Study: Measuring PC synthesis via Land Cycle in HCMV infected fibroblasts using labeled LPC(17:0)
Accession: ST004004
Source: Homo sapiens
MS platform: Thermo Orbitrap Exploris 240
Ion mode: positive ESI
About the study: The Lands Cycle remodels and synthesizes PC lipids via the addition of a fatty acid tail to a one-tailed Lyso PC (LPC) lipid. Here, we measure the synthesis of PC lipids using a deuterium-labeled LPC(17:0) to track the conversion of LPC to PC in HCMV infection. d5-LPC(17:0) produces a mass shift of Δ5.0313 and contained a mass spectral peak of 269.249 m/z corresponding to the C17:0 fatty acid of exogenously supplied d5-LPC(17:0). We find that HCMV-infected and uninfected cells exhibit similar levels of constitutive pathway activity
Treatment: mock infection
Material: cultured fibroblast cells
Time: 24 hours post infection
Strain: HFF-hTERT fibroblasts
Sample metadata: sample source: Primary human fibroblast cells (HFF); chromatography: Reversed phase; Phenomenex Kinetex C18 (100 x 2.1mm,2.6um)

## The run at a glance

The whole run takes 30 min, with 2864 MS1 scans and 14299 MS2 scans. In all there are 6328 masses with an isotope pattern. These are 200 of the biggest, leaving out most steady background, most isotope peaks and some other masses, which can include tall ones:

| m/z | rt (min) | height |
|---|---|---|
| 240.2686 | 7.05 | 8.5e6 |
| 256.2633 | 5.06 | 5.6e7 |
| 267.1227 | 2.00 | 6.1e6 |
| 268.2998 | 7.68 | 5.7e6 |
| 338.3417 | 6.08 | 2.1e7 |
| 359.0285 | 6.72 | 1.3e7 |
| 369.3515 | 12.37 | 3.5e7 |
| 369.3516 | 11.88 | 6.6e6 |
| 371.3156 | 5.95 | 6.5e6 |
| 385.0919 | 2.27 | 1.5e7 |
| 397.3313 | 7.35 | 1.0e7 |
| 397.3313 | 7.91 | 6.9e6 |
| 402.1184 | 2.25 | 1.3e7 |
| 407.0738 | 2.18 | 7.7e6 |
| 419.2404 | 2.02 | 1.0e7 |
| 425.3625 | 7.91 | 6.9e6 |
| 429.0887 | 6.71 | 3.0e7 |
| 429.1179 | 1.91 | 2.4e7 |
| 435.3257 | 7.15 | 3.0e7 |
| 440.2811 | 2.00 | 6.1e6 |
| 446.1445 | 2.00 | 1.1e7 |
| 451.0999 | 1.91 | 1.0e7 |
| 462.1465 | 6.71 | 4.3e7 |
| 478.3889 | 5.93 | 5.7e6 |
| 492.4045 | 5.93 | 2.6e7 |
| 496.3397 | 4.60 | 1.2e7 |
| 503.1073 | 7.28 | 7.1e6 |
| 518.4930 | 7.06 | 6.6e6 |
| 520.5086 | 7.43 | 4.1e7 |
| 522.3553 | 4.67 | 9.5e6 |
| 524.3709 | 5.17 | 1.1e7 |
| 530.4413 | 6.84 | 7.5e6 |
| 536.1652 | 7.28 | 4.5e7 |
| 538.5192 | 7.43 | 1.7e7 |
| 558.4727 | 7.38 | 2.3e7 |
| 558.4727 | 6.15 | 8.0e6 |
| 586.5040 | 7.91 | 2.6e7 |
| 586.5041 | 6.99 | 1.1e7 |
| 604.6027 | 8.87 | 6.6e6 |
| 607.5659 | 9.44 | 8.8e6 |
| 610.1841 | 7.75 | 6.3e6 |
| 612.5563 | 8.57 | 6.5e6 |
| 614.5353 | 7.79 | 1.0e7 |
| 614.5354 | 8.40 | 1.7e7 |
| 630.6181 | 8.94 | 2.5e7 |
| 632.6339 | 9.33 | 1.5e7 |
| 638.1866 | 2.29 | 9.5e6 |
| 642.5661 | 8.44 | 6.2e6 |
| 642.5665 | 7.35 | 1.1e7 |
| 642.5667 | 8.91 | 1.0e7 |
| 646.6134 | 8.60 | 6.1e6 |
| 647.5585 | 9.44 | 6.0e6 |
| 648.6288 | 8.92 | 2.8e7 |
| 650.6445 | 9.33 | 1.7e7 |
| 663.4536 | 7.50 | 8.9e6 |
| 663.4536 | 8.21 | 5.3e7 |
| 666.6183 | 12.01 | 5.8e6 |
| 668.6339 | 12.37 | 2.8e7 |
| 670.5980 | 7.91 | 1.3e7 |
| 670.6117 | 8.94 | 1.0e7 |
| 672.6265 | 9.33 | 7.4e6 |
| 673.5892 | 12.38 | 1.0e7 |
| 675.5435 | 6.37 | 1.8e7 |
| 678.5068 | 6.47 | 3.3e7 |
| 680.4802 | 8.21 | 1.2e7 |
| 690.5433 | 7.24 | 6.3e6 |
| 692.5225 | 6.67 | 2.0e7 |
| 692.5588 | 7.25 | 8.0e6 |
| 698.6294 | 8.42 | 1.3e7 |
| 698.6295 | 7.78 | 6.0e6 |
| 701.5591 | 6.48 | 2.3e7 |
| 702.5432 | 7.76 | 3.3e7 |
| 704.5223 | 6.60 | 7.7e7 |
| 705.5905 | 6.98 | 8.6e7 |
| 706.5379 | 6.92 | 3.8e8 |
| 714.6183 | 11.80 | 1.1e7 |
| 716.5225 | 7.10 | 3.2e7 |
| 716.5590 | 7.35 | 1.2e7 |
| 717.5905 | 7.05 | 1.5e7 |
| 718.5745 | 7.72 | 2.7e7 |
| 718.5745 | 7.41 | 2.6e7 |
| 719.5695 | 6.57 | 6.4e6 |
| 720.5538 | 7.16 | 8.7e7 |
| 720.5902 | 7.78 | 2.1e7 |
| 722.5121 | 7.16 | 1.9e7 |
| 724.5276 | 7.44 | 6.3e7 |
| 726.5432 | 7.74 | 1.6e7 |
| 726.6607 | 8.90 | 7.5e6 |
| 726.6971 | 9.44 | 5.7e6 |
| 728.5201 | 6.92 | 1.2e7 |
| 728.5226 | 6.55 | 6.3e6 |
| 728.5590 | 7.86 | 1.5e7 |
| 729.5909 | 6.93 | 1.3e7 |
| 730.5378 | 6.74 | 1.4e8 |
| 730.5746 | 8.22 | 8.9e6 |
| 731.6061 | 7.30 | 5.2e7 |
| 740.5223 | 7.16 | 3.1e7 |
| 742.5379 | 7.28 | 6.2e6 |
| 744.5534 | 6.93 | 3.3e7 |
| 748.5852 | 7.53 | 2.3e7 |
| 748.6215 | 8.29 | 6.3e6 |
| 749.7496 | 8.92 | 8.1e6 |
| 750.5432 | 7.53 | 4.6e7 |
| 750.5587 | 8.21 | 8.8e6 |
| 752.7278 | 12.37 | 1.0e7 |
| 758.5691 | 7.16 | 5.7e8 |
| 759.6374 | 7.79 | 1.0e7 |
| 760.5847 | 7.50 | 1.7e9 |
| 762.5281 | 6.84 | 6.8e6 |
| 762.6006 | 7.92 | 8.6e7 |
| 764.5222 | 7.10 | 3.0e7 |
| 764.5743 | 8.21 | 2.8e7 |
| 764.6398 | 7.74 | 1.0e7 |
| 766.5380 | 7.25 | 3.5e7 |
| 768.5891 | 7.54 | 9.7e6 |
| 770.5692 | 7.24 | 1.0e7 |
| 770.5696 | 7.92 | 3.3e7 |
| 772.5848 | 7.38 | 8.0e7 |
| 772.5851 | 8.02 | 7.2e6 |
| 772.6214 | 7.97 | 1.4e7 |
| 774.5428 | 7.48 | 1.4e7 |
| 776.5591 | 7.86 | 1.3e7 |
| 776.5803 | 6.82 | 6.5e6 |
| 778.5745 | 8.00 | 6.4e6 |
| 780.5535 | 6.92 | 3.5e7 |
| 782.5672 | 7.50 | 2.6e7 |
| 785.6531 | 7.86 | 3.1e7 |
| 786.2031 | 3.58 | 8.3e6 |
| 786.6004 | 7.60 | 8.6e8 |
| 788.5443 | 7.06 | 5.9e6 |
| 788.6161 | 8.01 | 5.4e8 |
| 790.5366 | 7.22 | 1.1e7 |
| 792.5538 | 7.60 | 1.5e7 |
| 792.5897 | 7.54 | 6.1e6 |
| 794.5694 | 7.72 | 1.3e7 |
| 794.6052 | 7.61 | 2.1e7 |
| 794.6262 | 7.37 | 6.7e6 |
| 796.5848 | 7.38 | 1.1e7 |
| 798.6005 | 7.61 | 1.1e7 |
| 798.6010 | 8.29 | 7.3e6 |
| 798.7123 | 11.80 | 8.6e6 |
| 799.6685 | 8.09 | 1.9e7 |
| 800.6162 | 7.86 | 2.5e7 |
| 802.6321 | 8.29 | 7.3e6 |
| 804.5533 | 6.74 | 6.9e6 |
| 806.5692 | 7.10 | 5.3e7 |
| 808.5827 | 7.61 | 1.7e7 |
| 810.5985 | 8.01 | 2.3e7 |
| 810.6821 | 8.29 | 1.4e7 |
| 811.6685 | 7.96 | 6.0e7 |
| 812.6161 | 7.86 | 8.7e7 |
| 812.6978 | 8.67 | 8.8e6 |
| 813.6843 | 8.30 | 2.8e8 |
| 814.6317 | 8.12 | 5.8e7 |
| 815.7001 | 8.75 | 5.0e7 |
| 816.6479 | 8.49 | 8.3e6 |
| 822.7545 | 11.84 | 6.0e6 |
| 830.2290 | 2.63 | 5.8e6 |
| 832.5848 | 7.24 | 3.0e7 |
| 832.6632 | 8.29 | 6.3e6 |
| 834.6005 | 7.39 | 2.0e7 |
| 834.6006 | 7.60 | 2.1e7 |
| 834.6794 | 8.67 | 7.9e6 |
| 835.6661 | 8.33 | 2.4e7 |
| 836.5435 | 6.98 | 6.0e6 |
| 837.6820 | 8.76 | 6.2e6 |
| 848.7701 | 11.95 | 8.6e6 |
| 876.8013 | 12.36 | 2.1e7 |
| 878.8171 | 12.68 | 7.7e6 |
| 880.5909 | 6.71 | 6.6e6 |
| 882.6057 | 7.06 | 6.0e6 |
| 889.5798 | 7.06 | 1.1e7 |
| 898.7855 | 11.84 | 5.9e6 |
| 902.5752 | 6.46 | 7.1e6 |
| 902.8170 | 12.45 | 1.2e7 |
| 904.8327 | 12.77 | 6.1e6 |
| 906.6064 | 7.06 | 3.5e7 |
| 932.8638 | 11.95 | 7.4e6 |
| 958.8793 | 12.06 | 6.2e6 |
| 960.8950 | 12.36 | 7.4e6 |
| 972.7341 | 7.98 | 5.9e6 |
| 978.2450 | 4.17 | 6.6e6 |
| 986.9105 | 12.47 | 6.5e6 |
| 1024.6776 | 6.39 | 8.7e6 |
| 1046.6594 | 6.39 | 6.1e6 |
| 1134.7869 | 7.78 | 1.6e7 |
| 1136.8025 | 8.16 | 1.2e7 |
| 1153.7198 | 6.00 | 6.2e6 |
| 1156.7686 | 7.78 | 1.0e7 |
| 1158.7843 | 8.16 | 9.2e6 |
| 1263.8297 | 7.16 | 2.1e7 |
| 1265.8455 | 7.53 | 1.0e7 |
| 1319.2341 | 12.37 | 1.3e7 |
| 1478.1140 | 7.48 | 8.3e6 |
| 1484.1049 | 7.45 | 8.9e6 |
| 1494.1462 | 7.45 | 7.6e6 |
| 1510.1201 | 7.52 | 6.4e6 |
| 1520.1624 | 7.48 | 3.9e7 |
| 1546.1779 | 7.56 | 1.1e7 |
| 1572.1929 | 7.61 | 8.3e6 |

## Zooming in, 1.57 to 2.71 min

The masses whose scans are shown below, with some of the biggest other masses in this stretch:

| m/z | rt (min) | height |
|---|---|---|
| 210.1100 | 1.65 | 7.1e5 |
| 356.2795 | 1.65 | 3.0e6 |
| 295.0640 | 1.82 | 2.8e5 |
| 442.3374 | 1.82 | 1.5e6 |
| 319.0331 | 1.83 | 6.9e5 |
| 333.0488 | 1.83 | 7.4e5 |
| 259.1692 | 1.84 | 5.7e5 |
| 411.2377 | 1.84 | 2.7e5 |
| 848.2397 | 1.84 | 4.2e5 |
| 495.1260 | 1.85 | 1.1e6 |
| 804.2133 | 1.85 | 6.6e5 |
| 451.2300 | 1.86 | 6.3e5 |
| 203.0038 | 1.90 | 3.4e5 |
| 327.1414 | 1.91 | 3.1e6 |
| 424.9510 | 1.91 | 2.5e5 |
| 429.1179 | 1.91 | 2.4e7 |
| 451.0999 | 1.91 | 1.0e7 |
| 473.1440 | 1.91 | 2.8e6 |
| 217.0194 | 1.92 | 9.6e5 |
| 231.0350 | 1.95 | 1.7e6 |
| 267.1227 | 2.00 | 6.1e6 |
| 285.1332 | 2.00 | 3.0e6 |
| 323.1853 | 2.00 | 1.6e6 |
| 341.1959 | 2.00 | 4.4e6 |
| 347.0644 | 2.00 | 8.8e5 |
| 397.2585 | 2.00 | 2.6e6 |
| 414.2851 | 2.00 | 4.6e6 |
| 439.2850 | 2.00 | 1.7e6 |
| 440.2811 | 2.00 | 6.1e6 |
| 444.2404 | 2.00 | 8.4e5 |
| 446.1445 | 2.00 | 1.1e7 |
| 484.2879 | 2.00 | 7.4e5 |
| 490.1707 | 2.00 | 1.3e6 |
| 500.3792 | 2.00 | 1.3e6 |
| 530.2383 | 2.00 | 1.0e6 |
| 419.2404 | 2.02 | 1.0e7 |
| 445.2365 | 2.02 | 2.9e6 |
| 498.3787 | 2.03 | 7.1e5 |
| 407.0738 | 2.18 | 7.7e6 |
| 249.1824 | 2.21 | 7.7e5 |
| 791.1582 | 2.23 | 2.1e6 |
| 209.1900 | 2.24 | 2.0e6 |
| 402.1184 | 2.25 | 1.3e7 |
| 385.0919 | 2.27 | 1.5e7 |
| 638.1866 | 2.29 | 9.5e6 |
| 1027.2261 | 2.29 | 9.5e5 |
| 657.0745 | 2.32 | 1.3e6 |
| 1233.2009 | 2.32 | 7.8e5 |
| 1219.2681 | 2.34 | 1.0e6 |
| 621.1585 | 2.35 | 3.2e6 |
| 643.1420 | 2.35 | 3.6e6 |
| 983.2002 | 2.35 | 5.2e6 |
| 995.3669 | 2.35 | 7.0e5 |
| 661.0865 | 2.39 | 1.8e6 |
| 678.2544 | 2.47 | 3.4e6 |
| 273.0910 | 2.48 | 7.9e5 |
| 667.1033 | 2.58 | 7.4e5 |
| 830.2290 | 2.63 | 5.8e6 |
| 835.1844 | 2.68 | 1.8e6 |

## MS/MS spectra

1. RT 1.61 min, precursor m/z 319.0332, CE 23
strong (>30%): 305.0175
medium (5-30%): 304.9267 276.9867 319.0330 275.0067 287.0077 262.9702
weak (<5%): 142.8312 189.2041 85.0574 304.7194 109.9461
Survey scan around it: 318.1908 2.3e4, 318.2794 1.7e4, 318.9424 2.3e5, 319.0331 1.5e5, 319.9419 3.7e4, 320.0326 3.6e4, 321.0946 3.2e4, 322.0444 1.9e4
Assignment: Ranked ion formulas (unconfirmed): C12H16ClN2O2S2+, score 0.23; C8H15O11S+, score 0.14. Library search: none. The spectrum may be mixed.

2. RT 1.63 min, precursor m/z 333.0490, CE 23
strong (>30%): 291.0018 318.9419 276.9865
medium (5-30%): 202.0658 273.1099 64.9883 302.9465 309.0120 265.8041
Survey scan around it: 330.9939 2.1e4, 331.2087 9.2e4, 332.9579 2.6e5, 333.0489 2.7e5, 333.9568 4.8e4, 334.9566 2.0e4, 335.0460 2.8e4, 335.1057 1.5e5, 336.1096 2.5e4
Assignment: Mass differences fit C3H6 to 291.0018, C4H8 to 276.9865. No formula scored well. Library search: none.

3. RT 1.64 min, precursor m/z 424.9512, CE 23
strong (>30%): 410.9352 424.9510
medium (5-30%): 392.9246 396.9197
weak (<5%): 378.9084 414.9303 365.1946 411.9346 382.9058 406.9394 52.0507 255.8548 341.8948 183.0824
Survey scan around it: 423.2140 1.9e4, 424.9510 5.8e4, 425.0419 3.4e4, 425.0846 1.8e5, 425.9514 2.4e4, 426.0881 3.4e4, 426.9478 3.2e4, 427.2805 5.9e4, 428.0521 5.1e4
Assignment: Likely inorganic or metal-containing ion. Estimated probability 0.80. The spectrum may be mixed.

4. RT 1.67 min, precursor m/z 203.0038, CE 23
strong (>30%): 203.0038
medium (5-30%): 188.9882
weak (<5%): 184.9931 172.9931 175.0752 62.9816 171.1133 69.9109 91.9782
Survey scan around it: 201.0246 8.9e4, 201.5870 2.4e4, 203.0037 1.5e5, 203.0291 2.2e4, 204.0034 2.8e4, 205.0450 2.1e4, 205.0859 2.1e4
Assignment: Mass differences fit H2O to 184.9931, CH2O to 172.9931. Ranked ion formulas (unconfirmed): C7H8ClN2OS+, score 0.74; C6H8N2O2PS+, score 0.13. If right, neutral C7H7ClN2OS, [M+H]+. Under C7H8ClN2OS+: assigned product ions: 188.9882 C6H6ClN2OS+, 184.9931 C7H6ClN2S+, 172.9931 C6H6ClN2S+. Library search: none.

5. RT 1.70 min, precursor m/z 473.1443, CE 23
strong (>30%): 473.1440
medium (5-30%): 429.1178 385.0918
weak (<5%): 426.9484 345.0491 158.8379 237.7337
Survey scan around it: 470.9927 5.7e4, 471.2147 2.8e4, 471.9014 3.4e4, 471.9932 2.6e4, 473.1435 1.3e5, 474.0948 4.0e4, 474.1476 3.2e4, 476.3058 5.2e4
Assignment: Ion C24H25O10+, likely [M+H]+ of C24H24O10; structure open. This scan alone may not settle the call. Estimated probability 0.84.
Ranked candidates for C24H24O10 [M+H]+:
  O=C1OCCOCCOC(=O)c2ccc(cc2)C(=O)OCCOCCOC(=O)c2ccc1cc2 0.29
  O=C1OCCOCCOC(=O)c2cccc(c2)C(=O)OCCOCCOC(=O)c2cccc1c2 0.21
  O=C1OCCOCCOC(=O)c2ccccc2C(=O)OCCOCCOC(=O)c2ccccc21 0.04
  none of these 0.46
Peak formulas, by exact mass:
  385.0918 C20H17O8+ loss of C4H8O2
  429.1178 C22H21O9+ loss of C2H4O
  473.1440 C24H25O10+ precursor

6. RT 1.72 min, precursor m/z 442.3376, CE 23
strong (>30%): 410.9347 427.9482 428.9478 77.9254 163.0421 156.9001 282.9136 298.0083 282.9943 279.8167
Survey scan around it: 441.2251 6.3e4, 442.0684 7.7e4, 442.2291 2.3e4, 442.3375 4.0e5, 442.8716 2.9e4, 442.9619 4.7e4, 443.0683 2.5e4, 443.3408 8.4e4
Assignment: Tentative composition C21H48NO8+. This scan alone may not settle the call. Much of the strong signal is not assigned to this ion.

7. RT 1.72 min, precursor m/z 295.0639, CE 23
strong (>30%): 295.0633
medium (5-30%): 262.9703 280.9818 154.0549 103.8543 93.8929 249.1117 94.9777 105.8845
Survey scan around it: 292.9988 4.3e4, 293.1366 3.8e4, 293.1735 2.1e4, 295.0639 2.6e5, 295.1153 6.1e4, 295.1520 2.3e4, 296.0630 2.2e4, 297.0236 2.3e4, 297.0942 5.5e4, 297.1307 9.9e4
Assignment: Likely inorganic or metal-containing ion. Estimated probability 0.65.

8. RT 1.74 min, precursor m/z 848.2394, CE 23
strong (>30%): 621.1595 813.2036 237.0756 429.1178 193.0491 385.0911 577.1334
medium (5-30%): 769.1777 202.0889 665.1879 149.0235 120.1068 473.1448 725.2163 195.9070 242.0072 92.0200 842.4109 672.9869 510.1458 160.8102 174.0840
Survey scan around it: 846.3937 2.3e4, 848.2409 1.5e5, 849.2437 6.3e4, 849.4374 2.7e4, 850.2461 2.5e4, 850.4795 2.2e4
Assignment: Ion C42H42NO18+, likely [M+NH4]+ of C42H38O18; structure open. Estimated probability 0.80.
Ranked candidates for C42H38O18 [M+NH4]+:
  O=C(OCCO)c1ccc(C(=O)OCCOC(=O)c2ccc(C(=O)OCCOC(=O)c3ccc(C(=O)OCCOC(=O)c4ccc(C(=O)OCCO)cc4)cc3)cc2)cc1 0.48
  none of these 0.52
Peak formulas, by exact mass:
  149.0235 C8H5O3+
  193.0491 C10H9O4+
  237.0756 C12H13O5+
  385.0911 C20H17O8+
  429.1178 C22H21O9+
  473.1448 C24H25O10+
  510.1458 C19H28NO15+
  577.1334 C30H25O12+
  621.1595 C32H29O13+
  665.1879 C34H33O14+
  769.1777 C40H33O16+
  813.2036 C42H37O17+ loss of H2O + NH3

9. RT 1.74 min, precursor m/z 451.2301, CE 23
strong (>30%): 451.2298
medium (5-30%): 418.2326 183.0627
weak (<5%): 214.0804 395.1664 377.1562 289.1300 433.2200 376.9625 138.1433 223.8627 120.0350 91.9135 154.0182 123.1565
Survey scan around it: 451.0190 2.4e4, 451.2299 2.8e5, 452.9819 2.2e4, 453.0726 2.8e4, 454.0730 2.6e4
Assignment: Tentative composition C22H36NaO8+.

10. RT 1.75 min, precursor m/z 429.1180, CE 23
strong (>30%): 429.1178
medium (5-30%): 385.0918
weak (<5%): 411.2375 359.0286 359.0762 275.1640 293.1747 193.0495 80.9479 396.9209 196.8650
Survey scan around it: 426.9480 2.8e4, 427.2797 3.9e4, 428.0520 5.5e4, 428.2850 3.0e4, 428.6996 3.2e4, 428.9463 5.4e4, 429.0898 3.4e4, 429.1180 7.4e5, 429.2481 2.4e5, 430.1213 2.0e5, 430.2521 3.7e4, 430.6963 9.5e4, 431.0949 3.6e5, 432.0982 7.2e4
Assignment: Likely siloxane background ion. This scan alone may not settle the call. Estimated probability 0.93.

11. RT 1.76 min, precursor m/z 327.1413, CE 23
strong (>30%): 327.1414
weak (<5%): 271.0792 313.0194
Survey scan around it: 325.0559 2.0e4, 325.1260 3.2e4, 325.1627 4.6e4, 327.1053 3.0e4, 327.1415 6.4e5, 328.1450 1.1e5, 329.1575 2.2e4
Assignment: Tentative composition C14H24NaO7+. Estimated probability 0.81.
Peak formulas, by exact mass:
  271.0792 C10H16NaO7+ loss of C4H8
  327.1414 C14H24NaO7+ precursor

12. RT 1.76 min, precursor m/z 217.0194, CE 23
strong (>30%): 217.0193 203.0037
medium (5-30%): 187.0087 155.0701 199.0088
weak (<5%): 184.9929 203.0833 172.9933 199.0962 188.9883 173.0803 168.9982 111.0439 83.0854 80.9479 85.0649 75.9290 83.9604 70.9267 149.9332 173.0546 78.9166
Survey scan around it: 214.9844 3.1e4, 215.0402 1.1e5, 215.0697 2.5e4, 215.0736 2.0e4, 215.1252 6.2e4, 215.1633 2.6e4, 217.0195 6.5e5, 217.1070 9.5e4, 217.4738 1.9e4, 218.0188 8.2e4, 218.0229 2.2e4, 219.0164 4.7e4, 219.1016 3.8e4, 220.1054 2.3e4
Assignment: Mass differences fit H2O to 199.0088, CH2O to 187.0087. Ranked ion formulas (unconfirmed): C7H10N2O2PS+, score 0.28; C5H13O5S2+, score 0.08. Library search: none.

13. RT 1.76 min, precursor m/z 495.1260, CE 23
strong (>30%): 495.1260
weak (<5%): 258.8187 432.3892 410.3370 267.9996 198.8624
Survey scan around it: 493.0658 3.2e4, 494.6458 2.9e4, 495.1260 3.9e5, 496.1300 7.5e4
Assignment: Comes out with scan 5, and the two masses fit one molecule, C24H24O10, as [M+H]+ there and [M+Na]+ here. That would make the ion C24H24NaO10+.

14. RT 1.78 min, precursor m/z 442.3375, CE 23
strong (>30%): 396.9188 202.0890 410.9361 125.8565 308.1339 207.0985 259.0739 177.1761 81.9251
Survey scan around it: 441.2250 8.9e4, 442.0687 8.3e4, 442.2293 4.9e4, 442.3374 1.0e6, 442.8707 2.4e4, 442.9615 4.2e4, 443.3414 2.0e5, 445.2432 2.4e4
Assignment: Tentative composition C21H48NO8+. This scan alone may not settle the call. Much of the strong signal is not assigned to this ion.

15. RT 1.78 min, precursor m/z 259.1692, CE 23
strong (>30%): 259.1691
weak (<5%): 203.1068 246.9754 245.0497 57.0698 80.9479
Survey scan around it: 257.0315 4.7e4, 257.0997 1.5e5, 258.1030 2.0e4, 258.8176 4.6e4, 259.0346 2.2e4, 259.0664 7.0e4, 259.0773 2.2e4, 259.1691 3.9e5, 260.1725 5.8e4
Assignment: Composition C17H23O2+; not identified further. This scan alone may not settle the call. Estimated probability 0.97.
Peak formulas, by exact mass:
  57.0698 C4H9+
  203.1068 C13H15O2+ loss of C4H8
  259.1691 C17H23O2+ precursor

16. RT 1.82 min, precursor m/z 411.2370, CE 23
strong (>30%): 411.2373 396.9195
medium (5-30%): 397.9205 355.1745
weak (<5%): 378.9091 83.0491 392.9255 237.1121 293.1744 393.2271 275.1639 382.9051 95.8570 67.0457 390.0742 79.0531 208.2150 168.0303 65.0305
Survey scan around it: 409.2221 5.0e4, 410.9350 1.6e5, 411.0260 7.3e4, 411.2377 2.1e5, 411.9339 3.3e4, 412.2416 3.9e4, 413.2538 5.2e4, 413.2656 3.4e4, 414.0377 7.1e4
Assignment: No formula scored well. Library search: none. The spectrum may be mixed.

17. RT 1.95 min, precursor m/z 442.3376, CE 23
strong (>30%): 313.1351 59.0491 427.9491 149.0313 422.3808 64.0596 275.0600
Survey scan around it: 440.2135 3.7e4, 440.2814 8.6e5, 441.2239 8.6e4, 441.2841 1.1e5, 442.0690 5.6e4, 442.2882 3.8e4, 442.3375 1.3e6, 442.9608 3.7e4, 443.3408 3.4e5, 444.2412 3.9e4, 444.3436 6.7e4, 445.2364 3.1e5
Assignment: Tentative composition C21H48NO8+. This scan alone may not settle the call.

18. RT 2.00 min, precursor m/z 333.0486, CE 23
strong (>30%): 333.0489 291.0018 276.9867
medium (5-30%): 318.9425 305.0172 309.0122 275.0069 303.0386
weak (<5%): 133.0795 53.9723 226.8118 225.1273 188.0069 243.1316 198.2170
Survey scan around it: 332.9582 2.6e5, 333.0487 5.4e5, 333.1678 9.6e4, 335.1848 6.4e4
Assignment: Mass differences fit C2H4 to 305.0172, C3H6 to 291.0018, C4H8 to 276.9867. Ranked ion formulas (unconfirmed): C13H18ClN2O2S2+, score 0.10. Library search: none.

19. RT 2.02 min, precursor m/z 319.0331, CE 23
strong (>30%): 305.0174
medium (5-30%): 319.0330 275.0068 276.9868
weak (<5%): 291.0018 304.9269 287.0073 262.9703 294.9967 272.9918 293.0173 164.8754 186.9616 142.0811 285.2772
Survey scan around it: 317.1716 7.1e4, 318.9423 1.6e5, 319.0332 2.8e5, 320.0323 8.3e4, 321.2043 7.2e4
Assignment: Ranked ion formulas (unconfirmed): C12H16ClN2O2S2+, score 0.22. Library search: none.

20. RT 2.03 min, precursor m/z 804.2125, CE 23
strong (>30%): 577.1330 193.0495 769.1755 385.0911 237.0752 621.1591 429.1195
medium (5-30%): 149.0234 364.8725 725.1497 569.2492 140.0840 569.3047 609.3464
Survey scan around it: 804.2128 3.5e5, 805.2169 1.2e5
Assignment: Tentative composition C40H38NO17+. Estimated probability 0.83.
Peak formulas, by exact mass:
  149.0234 C8H5O3+
  193.0495 C10H9O4+
  237.0752 C12H13O5+
  385.0911 C20H17O8+
  429.1195 C25H19NO6+•
  577.1330 C30H25O12+
  621.1591 C32H29O13+
  725.1497 C38H29O15+
  769.1755 C40H33O16+ loss of H2O + NH3

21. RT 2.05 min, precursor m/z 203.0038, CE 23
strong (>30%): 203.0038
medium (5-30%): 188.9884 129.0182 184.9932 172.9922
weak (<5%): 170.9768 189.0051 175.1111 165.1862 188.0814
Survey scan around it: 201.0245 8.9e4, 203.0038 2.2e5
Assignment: Mass differences fit H2O to 184.9932, CH2O to 172.9922, CH4O to 170.9768. No formula scored well. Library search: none.

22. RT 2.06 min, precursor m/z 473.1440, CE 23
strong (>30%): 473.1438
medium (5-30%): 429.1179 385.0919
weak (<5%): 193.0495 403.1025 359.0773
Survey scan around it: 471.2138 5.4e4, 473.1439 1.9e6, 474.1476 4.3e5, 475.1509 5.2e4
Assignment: [M+H]+ of C24H24O10; a weak lead is O=C1OCCOCCOC(=O)c2cccc(c2)C(=O)OCCOCCOC(=O)c2cccc1c2 or something close to it. Estimated probability 0.52.
Peak formulas, by exact mass:
  193.0495 C10H9O4+
  385.0919 C20H17O8+ loss of C4H8O2
  403.1025 C20H19O9+ loss of C4H6O
  429.1179 C22H21O9+ loss of C2H4O
  473.1438 C24H25O10+ precursor

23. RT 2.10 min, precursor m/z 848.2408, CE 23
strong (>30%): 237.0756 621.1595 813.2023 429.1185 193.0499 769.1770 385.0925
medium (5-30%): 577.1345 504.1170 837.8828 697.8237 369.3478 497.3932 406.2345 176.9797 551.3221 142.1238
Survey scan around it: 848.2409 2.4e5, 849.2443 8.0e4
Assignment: Ion C42H42NO18+, likely [M+NH4]+ of C42H38O18; structure open. Estimated probability 0.81.
Ranked candidates for C42H38O18 [M+NH4]+:
  O=C(OCCO)c1ccc(C(=O)OCCOC(=O)c2ccc(C(=O)OCCOC(=O)c3ccc(C(=O)OCCOC(=O)c4ccc(C(=O)OCCO)cc4)cc3)cc2)cc1 0.48
  none of these 0.52
Peak formulas, by exact mass:
  193.0499 C10H9O4+
  237.0756 C12H13O5+
  385.0925 C20H17O8+
  429.1185 C22H21O9+
  577.1345 C30H25O12+
  621.1595 C32H29O13+
  769.1770 C40H33O16+
  813.2023 C42H37O17+ loss of H2O + NH3

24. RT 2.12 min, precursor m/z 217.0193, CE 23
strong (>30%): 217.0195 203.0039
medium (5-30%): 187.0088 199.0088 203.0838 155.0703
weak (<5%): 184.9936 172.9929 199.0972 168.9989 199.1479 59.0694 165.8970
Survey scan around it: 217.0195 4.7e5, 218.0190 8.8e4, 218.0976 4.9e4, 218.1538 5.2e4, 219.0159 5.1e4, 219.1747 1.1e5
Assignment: Mass differences fit H2O to 199.0088, CH2O to 187.0088. Ranked ion formulas (unconfirmed): C8H10ClN2OS+, score 0.72. If right, neutral C8H9ClN2OS, [M+H]+. Under C8H10ClN2OS+: fragment formulas: 203.0039 C7H8ClN2OS+, 199.0088 C8H8ClN2S+, 187.0088 C7H8ClN2S+, 184.9936 C7H6ClN2S+, 172.9929 C6H6ClN2S+. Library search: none.

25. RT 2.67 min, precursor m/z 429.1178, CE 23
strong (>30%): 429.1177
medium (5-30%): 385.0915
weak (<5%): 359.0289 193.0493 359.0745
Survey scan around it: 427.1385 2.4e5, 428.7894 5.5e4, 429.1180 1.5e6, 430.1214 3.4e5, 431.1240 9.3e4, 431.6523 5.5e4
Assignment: Likely siloxane background ion. This scan alone may not settle the call. Estimated probability 0.93.

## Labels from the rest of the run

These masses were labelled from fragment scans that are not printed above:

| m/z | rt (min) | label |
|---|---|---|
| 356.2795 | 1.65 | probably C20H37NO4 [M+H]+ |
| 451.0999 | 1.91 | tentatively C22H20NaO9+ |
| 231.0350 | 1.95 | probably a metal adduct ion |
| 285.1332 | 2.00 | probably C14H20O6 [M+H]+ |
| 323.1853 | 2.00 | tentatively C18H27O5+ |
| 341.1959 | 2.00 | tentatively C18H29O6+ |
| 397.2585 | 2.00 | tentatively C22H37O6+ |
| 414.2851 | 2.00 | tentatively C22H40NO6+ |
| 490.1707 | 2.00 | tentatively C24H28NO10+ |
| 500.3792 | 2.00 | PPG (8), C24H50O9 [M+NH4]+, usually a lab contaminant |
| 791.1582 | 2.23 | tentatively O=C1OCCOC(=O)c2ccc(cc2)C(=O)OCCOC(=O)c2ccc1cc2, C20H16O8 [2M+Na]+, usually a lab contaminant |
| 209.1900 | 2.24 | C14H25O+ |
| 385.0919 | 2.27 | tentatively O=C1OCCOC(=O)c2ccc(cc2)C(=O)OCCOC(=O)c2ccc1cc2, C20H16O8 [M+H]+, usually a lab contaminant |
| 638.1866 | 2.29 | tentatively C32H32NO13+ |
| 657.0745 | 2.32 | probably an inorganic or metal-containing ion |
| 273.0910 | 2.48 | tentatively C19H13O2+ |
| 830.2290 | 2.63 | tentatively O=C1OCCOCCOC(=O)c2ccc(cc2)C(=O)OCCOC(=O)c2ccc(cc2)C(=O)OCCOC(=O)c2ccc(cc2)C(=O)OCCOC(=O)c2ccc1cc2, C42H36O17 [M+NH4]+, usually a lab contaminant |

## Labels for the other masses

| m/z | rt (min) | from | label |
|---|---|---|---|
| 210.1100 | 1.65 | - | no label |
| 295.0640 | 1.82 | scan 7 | probably an inorganic or metal-containing ion |
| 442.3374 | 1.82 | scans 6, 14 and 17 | tentatively C21H48NO8+ (the spectrum may be mixed) |
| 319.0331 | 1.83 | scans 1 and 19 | no label |
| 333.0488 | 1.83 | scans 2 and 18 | no label |
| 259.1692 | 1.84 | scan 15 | probably C17H23O2+ |
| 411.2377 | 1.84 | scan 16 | no label |
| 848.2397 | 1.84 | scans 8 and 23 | probably C42H38O18 [M+NH4]+ |
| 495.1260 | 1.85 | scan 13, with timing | probably [M+Na]+ of the molecule that gives 473.1440 (C24H24O10), usually a lab contaminant |
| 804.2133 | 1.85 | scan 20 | tentatively C40H38NO17+ |
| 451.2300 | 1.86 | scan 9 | tentatively C22H36NaO8+ |
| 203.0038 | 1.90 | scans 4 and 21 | no label |
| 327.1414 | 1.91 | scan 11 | tentatively C14H24NaO7+ |
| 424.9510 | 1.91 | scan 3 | probably an inorganic or metal-containing ion |
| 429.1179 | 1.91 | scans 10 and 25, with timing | probably [M+H]+ of the molecule that gives 451.0999 (tentatively C22H20O9) |
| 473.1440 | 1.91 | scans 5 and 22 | tentatively O=C1OCCOCCOC(=O)c2cccc(c2)C(=O)OCCOCCOC(=O)c2cccc1c2 or an isomer, C24H24O10 [M+H]+, usually a lab contaminant |
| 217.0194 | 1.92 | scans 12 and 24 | no label |
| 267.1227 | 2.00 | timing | probably [M+H-H2O]+ of the molecule that gives 285.1332 (C14H20O6) |
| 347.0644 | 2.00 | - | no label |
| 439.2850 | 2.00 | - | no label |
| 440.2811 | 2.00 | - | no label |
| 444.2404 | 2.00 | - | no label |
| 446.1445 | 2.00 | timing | probably [M+NH4]+ of the molecule that gives 451.0999 (tentatively C22H20O9) |
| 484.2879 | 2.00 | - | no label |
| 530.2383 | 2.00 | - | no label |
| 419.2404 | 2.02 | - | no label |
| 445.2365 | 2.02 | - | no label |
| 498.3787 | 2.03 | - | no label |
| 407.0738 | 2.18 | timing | probably [M+Na]+ of the molecule that gives 385.0919 (C20H16O8), usually a lab contaminant |
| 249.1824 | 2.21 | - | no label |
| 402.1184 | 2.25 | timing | probably [M+NH4]+ of the molecule that gives 385.0919 (C20H16O8), usually a lab contaminant |
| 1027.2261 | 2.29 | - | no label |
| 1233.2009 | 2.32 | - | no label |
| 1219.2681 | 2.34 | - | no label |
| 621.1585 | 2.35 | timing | probably [M+H]+ of the molecule that gives 638.1866 (tentatively C32H28O13) |
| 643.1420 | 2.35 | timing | probably [M+Na]+ of the molecule that gives 638.1866 (tentatively C32H28O13) |
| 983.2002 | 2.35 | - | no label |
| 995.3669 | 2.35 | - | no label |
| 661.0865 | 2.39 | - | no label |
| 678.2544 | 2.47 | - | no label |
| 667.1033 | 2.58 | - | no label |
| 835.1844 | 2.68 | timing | probably [M+Na]+ of the molecule that gives 830.2290 (C42H36O17), usually a lab contaminant |

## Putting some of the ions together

- At 1.91 min, 2 masses probably come from one molecule, tentatively O=C1OCCOCCOC(=O)c2cccc(c2)C(=O)OCCOCCOC(=O)c2cccc1c2 or an isomer (C24H24O10), usually a lab contaminant: 473.1440 [M+H]+ and 495.1260 [M+Na]+.
- At 1.91 min, 3 masses probably come from one molecule, C22H20O9: 451.0999 [M+Na]+, 429.1179 [M+H]+ and 446.1445 [M+NH4]+.
- At 2.00 min, 2 masses probably come from one molecule, C14H20O6: 285.1332 [M+H]+ and 267.1227 [M+H-H2O]+.
- At 2.27 min, 3 masses probably come from one molecule, tentatively O=C1OCCOC(=O)c2ccc(cc2)C(=O)OCCOC(=O)c2ccc1cc2 (C20H16O8), usually a lab contaminant: 385.0919 [M+H]+, 407.0738 [M+Na]+ and 402.1184 [M+NH4]+.
- At 2.29 min, 3 masses probably come from one molecule, C32H28O13: 638.1866 [M+NH4]+, 621.1585 [M+H]+ and 643.1420 [M+Na]+.
- At 2.63 min, 2 masses probably come from one molecule, tentatively O=C1OCCOCCOC(=O)c2ccc(cc2)C(=O)OCCOC(=O)c2ccc(cc2)C(=O)OCCOC(=O)c2ccc(cc2)C(=O)OCCOC(=O)c2ccc1cc2 (C42H36O17), usually a lab contaminant: 830.2290 [M+NH4]+ and 835.1844 [M+Na]+.